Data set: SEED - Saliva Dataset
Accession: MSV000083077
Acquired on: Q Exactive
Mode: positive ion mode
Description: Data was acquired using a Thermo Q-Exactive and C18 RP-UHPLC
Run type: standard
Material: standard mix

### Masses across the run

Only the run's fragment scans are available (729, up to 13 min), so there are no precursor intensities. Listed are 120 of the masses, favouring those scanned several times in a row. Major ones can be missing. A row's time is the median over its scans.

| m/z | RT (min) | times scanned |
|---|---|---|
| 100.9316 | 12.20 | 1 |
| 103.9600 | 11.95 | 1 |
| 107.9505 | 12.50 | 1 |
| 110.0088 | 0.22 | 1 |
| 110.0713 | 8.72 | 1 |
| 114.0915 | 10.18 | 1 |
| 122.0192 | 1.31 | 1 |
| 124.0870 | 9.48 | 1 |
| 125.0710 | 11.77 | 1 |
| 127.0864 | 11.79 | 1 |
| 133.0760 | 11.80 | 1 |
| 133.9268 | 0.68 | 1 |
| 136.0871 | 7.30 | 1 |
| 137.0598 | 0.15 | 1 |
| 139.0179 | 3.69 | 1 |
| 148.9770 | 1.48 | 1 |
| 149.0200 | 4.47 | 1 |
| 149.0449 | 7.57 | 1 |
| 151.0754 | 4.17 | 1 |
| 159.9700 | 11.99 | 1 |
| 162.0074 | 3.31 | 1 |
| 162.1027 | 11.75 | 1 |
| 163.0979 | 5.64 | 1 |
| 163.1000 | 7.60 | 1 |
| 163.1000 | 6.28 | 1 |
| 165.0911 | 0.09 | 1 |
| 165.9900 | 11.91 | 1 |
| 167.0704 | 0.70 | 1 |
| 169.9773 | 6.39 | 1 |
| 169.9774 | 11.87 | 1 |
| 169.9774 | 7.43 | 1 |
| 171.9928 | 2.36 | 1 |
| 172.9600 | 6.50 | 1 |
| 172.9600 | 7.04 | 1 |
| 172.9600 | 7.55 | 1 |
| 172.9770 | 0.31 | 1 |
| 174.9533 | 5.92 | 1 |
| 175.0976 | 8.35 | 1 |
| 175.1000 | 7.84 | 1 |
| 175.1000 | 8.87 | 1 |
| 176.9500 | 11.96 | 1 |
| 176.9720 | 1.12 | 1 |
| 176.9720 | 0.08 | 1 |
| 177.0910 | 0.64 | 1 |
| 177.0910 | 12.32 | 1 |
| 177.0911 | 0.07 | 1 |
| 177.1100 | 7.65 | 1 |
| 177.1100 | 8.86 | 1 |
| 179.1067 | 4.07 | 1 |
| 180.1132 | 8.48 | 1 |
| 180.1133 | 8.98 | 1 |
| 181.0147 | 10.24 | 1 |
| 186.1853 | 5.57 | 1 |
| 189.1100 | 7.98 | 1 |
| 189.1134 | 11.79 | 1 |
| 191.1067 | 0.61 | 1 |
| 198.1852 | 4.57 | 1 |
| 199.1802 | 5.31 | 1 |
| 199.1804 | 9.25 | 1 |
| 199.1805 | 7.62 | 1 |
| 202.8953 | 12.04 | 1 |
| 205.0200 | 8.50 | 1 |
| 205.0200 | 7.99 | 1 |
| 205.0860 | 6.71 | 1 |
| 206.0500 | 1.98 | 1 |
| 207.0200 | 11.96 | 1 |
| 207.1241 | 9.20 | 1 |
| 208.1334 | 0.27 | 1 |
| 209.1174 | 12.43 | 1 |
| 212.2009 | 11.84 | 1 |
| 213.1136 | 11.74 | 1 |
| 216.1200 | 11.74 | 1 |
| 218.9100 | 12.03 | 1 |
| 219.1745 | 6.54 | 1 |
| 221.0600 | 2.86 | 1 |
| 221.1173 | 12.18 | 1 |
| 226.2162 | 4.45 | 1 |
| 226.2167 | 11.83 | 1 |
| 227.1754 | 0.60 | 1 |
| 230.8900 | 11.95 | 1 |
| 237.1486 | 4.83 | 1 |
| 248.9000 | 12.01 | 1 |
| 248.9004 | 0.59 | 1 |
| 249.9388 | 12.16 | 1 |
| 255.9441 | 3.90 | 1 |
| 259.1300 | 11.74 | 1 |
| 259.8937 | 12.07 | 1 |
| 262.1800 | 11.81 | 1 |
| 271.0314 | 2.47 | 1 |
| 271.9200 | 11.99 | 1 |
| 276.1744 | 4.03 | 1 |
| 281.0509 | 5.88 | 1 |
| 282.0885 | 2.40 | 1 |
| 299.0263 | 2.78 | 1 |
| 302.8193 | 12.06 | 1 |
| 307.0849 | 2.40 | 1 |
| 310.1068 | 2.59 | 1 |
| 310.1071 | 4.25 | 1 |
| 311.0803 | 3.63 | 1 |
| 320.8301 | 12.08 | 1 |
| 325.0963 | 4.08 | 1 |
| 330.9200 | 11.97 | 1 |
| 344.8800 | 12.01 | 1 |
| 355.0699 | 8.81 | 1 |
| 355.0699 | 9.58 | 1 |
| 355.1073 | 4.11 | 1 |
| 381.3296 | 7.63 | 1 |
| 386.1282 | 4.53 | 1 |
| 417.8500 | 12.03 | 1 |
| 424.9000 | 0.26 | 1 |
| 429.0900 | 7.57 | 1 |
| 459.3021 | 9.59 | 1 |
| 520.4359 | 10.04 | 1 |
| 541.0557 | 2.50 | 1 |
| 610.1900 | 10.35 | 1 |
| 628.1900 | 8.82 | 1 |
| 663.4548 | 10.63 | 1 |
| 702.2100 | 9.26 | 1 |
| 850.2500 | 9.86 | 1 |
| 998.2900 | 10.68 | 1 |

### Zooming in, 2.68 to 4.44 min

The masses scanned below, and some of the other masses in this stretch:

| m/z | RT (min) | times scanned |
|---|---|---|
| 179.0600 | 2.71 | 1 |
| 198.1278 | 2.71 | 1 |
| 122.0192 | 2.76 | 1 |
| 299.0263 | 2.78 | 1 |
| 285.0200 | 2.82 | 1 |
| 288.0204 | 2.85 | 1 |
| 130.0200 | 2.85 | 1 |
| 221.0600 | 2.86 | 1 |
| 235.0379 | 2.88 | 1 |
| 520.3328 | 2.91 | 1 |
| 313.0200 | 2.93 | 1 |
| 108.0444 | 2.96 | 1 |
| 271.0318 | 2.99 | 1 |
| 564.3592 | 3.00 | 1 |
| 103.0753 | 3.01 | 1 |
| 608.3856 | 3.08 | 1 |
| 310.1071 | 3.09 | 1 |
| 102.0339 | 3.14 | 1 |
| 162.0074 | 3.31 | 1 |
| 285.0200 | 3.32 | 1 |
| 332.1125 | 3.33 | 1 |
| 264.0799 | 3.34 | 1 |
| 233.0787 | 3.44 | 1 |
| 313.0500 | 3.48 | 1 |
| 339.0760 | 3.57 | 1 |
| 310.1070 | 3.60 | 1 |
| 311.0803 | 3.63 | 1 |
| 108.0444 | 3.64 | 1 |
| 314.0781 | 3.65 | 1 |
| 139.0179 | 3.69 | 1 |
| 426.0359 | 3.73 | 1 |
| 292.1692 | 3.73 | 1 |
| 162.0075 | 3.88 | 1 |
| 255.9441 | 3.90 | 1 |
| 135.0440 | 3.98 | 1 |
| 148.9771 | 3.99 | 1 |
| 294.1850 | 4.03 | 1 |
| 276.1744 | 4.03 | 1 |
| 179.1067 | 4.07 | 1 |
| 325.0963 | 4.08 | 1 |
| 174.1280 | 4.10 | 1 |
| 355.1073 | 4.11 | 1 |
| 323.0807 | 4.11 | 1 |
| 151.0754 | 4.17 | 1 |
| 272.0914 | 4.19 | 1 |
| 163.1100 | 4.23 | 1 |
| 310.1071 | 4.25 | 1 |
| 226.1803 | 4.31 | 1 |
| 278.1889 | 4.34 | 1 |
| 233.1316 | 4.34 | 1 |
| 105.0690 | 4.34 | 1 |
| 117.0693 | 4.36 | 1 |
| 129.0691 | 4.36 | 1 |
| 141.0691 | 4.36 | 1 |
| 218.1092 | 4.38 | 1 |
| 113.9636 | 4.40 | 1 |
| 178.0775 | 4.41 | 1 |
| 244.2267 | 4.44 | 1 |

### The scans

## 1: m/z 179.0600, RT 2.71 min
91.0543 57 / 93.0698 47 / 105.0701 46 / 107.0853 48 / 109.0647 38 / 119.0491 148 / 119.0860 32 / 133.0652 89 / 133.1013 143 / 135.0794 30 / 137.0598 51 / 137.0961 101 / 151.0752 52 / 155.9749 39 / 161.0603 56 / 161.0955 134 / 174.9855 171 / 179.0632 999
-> No annotation.

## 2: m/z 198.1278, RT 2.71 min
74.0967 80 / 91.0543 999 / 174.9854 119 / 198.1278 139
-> Composition C14H16N+; not identified further. (p = 1.00). Likely class: Benzene and substituted derivatives.
Peaks:
91.0543 C7H7+
198.1278 C14H16N+ precursor

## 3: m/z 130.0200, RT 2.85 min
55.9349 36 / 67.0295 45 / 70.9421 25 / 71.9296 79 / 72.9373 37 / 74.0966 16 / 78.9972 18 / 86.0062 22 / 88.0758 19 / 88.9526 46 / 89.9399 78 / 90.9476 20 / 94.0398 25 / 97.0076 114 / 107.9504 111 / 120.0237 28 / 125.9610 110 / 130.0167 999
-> Low-mass fragments fit 67.0295 C3H3N2+.

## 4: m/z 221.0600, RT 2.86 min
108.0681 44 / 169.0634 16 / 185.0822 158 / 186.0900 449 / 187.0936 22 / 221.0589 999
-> Likely formula C10H9ClN4 ([M+H]+, ion C10H10ClN4+). (p = 0.98).
Peaks:
185.0822 C10H9N4+
186.0900 C10H10N4+•
221.0589 C10H10ClN4+ precursor
Candidates for C10H9ClN4 [M+H]+, with the chance of each:
4-N-(6-chloropyridazin-3-yl)benzene-1,4-diamine, Nc1ccc(Nc2ccc(Cl)nn2)cc1 (29%)
4-N-(5-chloropyrimidin-2-yl)benzene-1,4-diamine, Nc1ccc(Nc2ncc(Cl)cn2)cc1 (4%)
Nc1ccc(Nc2nccc(Cl)n2)cc1 (in silico) (3%)
something else (64%)

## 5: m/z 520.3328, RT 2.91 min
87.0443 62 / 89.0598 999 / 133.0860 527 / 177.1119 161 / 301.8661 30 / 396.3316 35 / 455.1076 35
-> [M+NH4]+ of C22H46O12: undecaethylene glycol, OCCOCCOCCOCCOCCOCCOCCOCCOCCOCCOCCO. (p = 0.95). Likely class: Organooxygen compounds.
Peaks:
87.0443 C4H7O2+
89.0598 C4H9O2+ from *CCOCCO
133.0860 C6H13O3+ from *CCOCCOCCO
177.1119 C8H17O4+ from *CCOCCOCCOCCO
Candidates for C22H46O12 [M+NH4]+, with the chance of each:
undecaethylene glycol, OCCOCCOCCOCCOCCOCCOCCOCCOCCOCCOCCO (95%)
something else (5%)

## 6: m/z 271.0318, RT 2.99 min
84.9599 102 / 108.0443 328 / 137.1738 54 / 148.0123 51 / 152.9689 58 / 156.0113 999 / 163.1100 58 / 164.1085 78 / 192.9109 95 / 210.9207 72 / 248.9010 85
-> [M+H]+ of C9H10N4O2S2, probably sulfamethizole, Cc1nnc(NS(=O)(=O)c2ccc(N)cc2)s1. (p = 0.76). Likely class: Benzene and substituted derivatives.
Peaks:
108.0443 C6H6NO+
156.0113 C6H6NO2S+ from *S(=O)(=O)c1ccc(N)cc1
Candidates for C9H10N4O2S2 [M+H]+, with the chance of each:
sulfamethizole, Cc1nnc(NS(=O)(=O)c2ccc(N)cc2)s1 (76%)
Cc1nsc(NS(=O)(=O)c2ccc(N)cc2)n1 (7%)
something else (17%)

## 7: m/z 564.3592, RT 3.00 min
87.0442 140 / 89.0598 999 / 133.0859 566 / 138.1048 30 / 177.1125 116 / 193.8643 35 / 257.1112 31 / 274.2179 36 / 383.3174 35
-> [M+NH4]+ of C24H50O13: dodecaethylene glycol, OCCOCCOCCOCCOCCOCCOCCOCCOCCOCCOCCOCCO. (p = 0.96). Likely class: Organooxygen compounds.
Peaks:
87.0442 C4H7O2+
89.0598 C4H9O2+ from *CCOCCO
133.0859 C6H13O3+ from *CCOCCOCCO
177.1125 C8H17O4+ from *CCOCCOCCOCCO
Candidates for C24H50O13 [M+NH4]+, with the chance of each:
dodecaethylene glycol, OCCOCCOCCOCCOCCOCCOCCOCCOCCOCCOCCOCCO (96%)
something else (4%)

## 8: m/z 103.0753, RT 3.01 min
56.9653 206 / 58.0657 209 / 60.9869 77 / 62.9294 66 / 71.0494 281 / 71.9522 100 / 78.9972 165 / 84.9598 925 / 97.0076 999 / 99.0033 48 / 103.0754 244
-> Composition C5H11O2+; not identified further. Some main peaks are unassigned, so the spectrum may be mixed.

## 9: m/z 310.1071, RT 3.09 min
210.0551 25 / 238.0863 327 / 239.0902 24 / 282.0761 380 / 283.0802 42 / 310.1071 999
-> Best ion formula, uncertain: C18H16NO4+. (p = 0.58).
Peaks:
210.0551 C13H8NO2+
238.0863 C15H12NO2+
282.0761 C16H12NO4+
310.1071 C18H16NO4+ precursor

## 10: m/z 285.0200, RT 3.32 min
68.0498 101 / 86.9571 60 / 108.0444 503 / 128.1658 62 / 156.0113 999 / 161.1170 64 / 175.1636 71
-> [M+H]+ of C10H9ClN4O2S; best candidate, uncertain: Sulfaclozine, Nc1ccc(S(=O)(=O)Nc2cncc(Cl)n2)cc1. (p = 0.61). Likely class: Benzene and substituted derivatives.
Peaks:
68.0498 C4H6N+
108.0444 C6H6NO+
156.0113 C6H6NO2S+
Candidates for C10H9ClN4O2S [M+H]+, with the chance of each:
Sulfaclozine, Nc1ccc(S(=O)(=O)Nc2cncc(Cl)n2)cc1 (61%)
Sulfachloropyridazine, Nc1ccc(S(=O)(=O)Nc2ccc(Cl)nn2)cc1 (33%)
something else (6%)

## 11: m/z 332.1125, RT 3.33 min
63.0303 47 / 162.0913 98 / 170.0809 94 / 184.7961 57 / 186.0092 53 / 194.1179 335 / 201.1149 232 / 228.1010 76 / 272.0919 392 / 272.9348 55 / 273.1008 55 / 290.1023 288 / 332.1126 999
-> Composition C17H18NO6+; not identified further. (p = 0.98).
Peaks:
162.0913 C10H12NO+
170.0809 C8H12NO3+
201.1149 C13H15NO+•
228.1010 C14H14NO2+
272.0919 C15H14NO4+
273.1008 C15H15NO4+•
290.1023 C15H16NO5+
332.1126 C17H18NO6+ precursor

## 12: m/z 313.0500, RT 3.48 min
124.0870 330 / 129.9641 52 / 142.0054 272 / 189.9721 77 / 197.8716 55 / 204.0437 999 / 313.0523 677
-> [M+H]+ of C12H13ClN4O2S; best candidate, uncertain: Cc1cc(C)nc(NS(=O)(=O)c2ccc(N)c(Cl)c2)n1. (p = 0.53).
Peaks:
124.0870 C6H10N3+
142.0054 C6H5ClNO+
189.9721 C6H5ClNO2S+
204.0437 C11H9ClN2+•
313.0523 C12H14ClN4O2S+ precursor
Candidates for C12H13ClN4O2S [M+H]+, with the chance of each:
Cc1cc(C)nc(NS(=O)(=O)c2ccc(N)c(Cl)c2)n1 (53%)
Cc1cc(C)nc(NS(=O)(=O)c2ccc(N)cc2Cl)n1 (16%)
Cc1cc(C)nc(NS(=O)(=O)c2ccc(NCl)cc2)n1 (4%)
something else (27%)

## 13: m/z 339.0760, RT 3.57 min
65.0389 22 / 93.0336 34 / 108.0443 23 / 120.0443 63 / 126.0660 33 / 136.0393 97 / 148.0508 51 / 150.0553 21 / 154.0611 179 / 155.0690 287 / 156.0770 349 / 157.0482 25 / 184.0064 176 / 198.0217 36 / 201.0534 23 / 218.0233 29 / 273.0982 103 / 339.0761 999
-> Likely formula C13H14N4O5S ([M+H]+, ion C13H15N4O5S+). (p = 1.00). Likely class: Benzene and substituted derivatives.
Peaks:
65.0389 C5H5+
93.0336 C6H5O+
108.0443 C6H6NO+
120.0443 C7H6NO+
126.0660 C5H8N3O+
136.0393 C7H6NO2+
148.0508 C7H6N3O+
150.0553 C8H8NO2+
154.0611 C6H8N3O2+
155.0690 C6H9N3O2+•
156.0770 C6H10N3O2+
184.0064 C7H6NO3S+
198.0217 C8H8NO3S+
218.0233 C6H8N3O4S+
273.0982 C13H13N4O3+
339.0761 C13H15N4O5S+ precursor
Candidates for C13H14N4O5S [M+H]+, with the chance of each:
COc1cc(NS(=O)(=O)c2ccc(NC=O)cc2)nc(OC)n1 (49%)
COc1cc(OC)nc(NS(=O)(=O)c2ccc(NC=O)cc2)n1 (in silico) (6%)
something else (45%)

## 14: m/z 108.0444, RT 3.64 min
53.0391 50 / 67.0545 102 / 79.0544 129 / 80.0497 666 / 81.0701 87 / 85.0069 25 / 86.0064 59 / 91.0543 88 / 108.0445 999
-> Composition C6H6NO+; not identified further. (p = 0.92).
Peaks:
53.0391 C4H5+
80.0497 C5H6N+
108.0445 C6H6NO+ precursor

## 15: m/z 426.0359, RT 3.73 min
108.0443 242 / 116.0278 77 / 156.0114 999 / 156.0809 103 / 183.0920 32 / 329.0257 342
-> Likely formula C15H15N5O4S3 ([M+H]+, ion C15H16N5O4S3+). (p = 0.99). Likely class: Benzene and substituted derivatives.
Peaks:
108.0443 C6H6NO+
116.0278 C3H6N3S+
156.0114 C6H6NO2S+
156.0809 C11H10N+
329.0257 C10H11N5O4S2+•
Candidates for C15H15N5O4S3 [M+H]+, with the chance of each:
Cc1nnc(NS(=O)(=O)c2ccc(NS(=O)(=O)c3ccc(N)cc3)cc2)s1 (in silico) (22%)
something else (78%)

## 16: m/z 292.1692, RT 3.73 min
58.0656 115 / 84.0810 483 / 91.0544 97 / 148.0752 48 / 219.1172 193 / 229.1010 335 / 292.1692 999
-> Likely formula C20H21NO ([M+H]+, ion C20H22NO+). (p = 0.93). Likely class: Dibenzocycloheptenes.
Peaks:
58.0656 C3H8N+
84.0810 C5H10N+
91.0544 C7H7+
148.0752 C9H10NO+
219.1172 C17H15+
229.1010 C18H13+
292.1692 C20H22NO+ precursor
Candidates for C20H21NO [M+H]+, with the chance of each:
CN(C)CCC=C1c2ccccc2C2OC2c2ccccc21 (22%)
CN(C)CCC=C1c2ccccc2CC(=O)c2ccccc21 (in silico) (6%)
CN(C)CC1CC2=C(O1)c1ccccc1Cc1ccccc12 (3%)
something else (69%)

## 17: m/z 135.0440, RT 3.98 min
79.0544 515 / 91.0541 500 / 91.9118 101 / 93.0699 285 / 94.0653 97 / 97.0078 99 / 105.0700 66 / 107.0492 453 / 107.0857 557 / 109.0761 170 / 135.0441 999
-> Composition C8H7O2+; not identified further. (p = 1.00).
Peaks:
79.0544 C6H7+
91.0541 C7H7+
107.0492 C7H7O+
135.0441 C8H7O2+ precursor

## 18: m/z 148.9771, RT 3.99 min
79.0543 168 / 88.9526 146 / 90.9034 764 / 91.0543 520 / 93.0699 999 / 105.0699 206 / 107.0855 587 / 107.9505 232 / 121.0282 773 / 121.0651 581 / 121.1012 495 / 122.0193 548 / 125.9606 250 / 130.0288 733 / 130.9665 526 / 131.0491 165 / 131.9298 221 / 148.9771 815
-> Neutral losses: H2O to 130.9665.

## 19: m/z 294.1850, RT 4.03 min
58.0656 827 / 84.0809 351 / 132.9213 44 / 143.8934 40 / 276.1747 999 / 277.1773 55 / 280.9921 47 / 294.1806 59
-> [M+H]+ of C20H23NO; best candidate, uncertain: E-10-Hydroxyamitriptyline, CN(C)CCC=C1c2ccccc2CC(O)c2ccccc21. (p = 0.70). Likely class: Dibenzocycloheptenes.
Peaks:
58.0656 C3H8N+
84.0809 C5H10N+
276.1747 C20H22N+
Candidates for C20H23NO [M+H]+, with the chance of each:
E-10-Hydroxyamitriptyline, CN(C)CCC=C1c2ccccc2CC(O)c2ccccc21 (70%)
CN(C)CCCC1(O)c2ccccc2C=Cc2ccccc21 (7%)
something else (23%)

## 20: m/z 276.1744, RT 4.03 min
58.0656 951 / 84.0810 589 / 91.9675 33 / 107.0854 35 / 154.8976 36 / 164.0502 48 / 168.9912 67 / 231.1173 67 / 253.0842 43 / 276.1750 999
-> Appears at about the same time as scan 19, and together they fit one molecule, C20H23NO, as [M+H]+ there and [M+H-H2O]+ here. The ion is then C20H22N+.
Peaks:
58.0656 C3H8N+
84.0810 C5H10N+
231.1173 C18H15+
276.1750 C20H22N+ precursor

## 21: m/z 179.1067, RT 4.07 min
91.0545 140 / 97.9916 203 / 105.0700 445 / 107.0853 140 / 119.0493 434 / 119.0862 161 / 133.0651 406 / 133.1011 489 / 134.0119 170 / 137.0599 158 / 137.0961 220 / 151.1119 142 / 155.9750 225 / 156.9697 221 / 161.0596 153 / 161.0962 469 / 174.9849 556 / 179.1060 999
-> Likely formula C11H14O2 ([M+H]+, ion C11H15O2+). (p = 0.75).
Peaks:
91.0545 C7H7+
105.0700 C8H9+
107.0853 C8H11+
119.0493 C8H7O+
119.0862 C9H11+
133.0651 C9H9O+
133.1011 C10H13+
137.0599 C8H9O2+
137.0961 C9H13O+
151.1119 C10H15O+
161.0962 C11H13O+
179.1060 C11H15O2+ precursor

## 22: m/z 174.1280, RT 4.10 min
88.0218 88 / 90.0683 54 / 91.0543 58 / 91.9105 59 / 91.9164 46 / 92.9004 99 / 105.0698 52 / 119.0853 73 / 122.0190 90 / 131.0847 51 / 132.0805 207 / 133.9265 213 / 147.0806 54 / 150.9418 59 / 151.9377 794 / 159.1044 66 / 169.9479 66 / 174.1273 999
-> Best ion formula, uncertain: C12H16N+.

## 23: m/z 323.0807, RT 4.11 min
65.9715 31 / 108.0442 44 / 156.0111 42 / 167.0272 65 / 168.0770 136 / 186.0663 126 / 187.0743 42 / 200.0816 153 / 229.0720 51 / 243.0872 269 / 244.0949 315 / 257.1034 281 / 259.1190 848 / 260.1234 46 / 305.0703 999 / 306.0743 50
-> Likely formula C13H14N4O4S ([M+H]+, ion C13H15N4O4S+). (p = 0.99).
Peaks:
108.0442 C6H6NO+
156.0111 C6H6NO2S+
167.0272 C7H7N2OS+
168.0770 C7H10N3O2+
186.0663 C10H8N3O+
200.0816 C11H10N3O+
229.0720 C11H9N4O2+
243.0872 C12H11N4O2+
244.0949 C12H12N4O2+•
257.1034 C13H13N4O2+
259.1190 C13H15N4O2+
305.0703 C13H13N4O3S+

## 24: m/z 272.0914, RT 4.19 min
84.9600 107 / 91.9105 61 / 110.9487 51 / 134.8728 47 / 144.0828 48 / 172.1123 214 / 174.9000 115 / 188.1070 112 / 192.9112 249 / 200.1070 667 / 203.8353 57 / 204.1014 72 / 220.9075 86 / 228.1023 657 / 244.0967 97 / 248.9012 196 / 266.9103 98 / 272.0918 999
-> Best ion formula, uncertain: C15H14NO4+. (p = 0.77).
Peaks:
172.1123 C12H14N+
188.1070 C12H14NO+
200.1070 C13H14NO+
228.1023 C14H14NO2+
244.0967 C14H14NO3+
272.0918 C15H14NO4+ precursor

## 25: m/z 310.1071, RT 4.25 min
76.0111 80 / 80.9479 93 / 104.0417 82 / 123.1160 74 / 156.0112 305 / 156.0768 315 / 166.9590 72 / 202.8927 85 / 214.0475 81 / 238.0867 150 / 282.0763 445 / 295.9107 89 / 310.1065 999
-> Neutral losses: C2H4 to 282.0763. Ranked ion formulas (unconfirmed): C10H20N3O6S+, score 0.13.

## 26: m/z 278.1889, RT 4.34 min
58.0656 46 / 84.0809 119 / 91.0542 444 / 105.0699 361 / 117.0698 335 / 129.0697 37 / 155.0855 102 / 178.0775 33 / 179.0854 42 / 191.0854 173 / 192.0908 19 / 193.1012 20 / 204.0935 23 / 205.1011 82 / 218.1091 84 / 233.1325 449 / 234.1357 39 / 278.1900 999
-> [M+H]+ of Amitriptyline (C20H23N); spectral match. CN(C)CCC=C1c2ccccc2CCc2ccccc21.
Peaks:
58.0656 C3H8N+ dimethyliminium
84.0809 C5H10N+
91.0542 C7H7+ benzyl/tropylium
105.0699 C8H9+
117.0698 C9H9+
129.0697 C10H9+
155.0855 C12H11+
179.0854 C14H11+
191.0854 C15H11+
193.1012 C15H13+
205.1011 C16H13+ from *C=C1c2ccccc2CCc2ccccc21
218.1091 C17H14+•
233.1325 C18H17+
278.1900 C20H24N+ precursor

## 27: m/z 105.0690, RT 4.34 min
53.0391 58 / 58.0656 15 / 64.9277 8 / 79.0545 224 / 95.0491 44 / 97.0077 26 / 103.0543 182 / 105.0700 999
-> Composition C8H9+; not identified further. (p = 1.00).
Peaks:
53.0391 C4H5+
79.0545 C6H7+
105.0700 C8H9+ precursor

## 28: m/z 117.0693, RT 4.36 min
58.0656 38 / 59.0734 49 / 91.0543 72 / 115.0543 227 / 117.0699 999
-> Composition C9H9+; not identified further.

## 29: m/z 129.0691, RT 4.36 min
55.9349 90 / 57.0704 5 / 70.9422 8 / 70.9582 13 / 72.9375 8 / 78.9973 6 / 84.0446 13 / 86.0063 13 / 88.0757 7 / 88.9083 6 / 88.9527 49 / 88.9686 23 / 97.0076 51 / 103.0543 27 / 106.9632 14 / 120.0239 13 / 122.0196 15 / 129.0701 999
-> Low-mass fragments fit 103.0543 C8H7+.

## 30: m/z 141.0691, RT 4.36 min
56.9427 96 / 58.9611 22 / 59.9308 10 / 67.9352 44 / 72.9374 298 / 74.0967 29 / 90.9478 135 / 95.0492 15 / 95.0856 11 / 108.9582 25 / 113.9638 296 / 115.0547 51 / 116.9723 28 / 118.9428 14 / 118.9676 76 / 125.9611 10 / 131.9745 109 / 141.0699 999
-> Best ion formula, uncertain: C11H9+.

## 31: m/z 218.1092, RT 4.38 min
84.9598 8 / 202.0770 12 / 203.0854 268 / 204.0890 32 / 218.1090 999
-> Ranked ion formulas (unconfirmed): C12H13FN3+, score 0.54. The first would be C12H12FN3 as [M+H]+.

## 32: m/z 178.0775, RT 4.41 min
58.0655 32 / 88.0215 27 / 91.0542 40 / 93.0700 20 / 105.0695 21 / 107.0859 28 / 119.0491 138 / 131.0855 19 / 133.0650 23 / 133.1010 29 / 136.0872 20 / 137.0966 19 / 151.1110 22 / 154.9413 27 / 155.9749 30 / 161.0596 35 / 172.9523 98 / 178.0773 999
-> No annotation.

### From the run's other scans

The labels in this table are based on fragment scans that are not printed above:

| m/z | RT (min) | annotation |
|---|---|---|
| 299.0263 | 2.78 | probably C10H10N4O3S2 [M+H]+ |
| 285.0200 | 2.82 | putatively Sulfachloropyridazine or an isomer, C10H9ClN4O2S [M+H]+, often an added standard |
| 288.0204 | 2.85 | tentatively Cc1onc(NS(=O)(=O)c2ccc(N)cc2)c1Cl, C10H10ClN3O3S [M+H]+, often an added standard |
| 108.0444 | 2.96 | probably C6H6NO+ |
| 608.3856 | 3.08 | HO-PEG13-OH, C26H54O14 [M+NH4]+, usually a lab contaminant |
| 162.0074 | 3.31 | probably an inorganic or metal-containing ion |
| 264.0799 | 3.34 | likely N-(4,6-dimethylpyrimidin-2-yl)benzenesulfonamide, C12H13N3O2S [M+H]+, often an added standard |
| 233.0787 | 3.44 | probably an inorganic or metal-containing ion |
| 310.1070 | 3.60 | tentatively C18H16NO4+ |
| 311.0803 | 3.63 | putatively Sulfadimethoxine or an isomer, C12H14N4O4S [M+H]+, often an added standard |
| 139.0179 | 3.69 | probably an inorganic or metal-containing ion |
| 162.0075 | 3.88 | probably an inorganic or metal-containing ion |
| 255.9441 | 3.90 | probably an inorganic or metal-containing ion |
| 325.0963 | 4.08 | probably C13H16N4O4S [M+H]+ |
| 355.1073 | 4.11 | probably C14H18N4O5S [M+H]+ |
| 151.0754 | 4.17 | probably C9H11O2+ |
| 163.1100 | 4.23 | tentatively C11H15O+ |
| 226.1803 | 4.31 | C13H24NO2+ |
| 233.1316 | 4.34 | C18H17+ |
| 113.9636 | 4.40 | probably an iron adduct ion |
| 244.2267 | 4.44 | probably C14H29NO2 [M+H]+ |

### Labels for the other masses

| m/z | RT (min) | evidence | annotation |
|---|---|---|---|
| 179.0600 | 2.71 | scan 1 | unassigned |
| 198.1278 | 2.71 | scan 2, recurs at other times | C14H16N+ (perhaps background, or a peak's tail) |
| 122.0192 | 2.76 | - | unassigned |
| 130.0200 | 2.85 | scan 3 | unassigned |
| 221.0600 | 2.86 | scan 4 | probably C10H9ClN4 [M+H]+ |
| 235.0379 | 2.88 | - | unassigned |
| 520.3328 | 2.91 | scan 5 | undecaethylene glycol, C22H46O12 [M+NH4]+, usually a lab contaminant |
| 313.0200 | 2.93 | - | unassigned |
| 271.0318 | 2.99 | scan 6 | likely sulfamethizole, C9H10N4O2S2 [M+H]+, often an added standard |
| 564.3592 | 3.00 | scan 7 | dodecaethylene glycol, C24H50O13 [M+NH4]+, usually a lab contaminant |
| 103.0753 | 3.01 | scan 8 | probably C5H11O2+ (the spectrum may be mixed) |
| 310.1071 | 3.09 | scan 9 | tentatively C18H16NO4+ |
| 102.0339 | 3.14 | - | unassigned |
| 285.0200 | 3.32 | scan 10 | tentatively Sulfaclozine, C10H9ClN4O2S [M+H]+, often an added standard |
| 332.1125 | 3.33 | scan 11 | C17H18NO6+ |
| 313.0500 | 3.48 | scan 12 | tentatively Cc1cc(C)nc(NS(=O)(=O)c2ccc(N)c(Cl)c2)n1, C12H13ClN4O2S [M+H]+, often an added standard |
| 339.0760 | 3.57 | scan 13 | probably C13H14N4O5S [M+H]+ |
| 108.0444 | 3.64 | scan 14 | C6H6NO+ |
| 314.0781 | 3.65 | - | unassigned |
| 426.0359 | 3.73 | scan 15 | probably C15H15N5O4S3 [M+H]+ |
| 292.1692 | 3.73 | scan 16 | probably C20H21NO [M+H]+ |
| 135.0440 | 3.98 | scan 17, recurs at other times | C8H7O2+ (perhaps background, or a peak's tail) |
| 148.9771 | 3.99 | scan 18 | unassigned |
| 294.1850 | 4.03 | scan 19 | tentatively E-10-Hydroxyamitriptyline, C20H23NO [M+H]+ |
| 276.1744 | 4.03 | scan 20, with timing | probably [M+H-H2O]+ of the molecule that gives 294.1850 (tentatively E-10-Hydroxyamitriptyline) |
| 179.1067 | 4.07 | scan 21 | probably C11H14O2 [M+H]+ |
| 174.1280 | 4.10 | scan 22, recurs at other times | tentatively C12H16N+ (perhaps background, or a peak's tail) |
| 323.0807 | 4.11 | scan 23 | probably C13H14N4O4S [M+H]+ |
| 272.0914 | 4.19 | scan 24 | tentatively C15H14NO4+ |
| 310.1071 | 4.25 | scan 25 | unassigned |
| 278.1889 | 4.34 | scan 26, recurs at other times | putatively Amitriptyline, C20H23N [M+H]+ (perhaps background, or a peak's tail) |
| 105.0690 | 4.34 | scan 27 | C8H9+ |
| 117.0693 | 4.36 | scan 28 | probably C9H9+ |
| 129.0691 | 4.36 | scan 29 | unassigned |
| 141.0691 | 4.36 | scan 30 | tentatively C11H9+ |
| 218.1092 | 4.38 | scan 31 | unassigned |
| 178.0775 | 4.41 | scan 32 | unassigned |

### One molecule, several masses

- At 4.03 min, 2 masses probably come from one molecule, tentatively E-10-Hydroxyamitriptyline (C20H23NO): 294.1850 [M+H]+ and 276.1744 [M+H-H2O]+.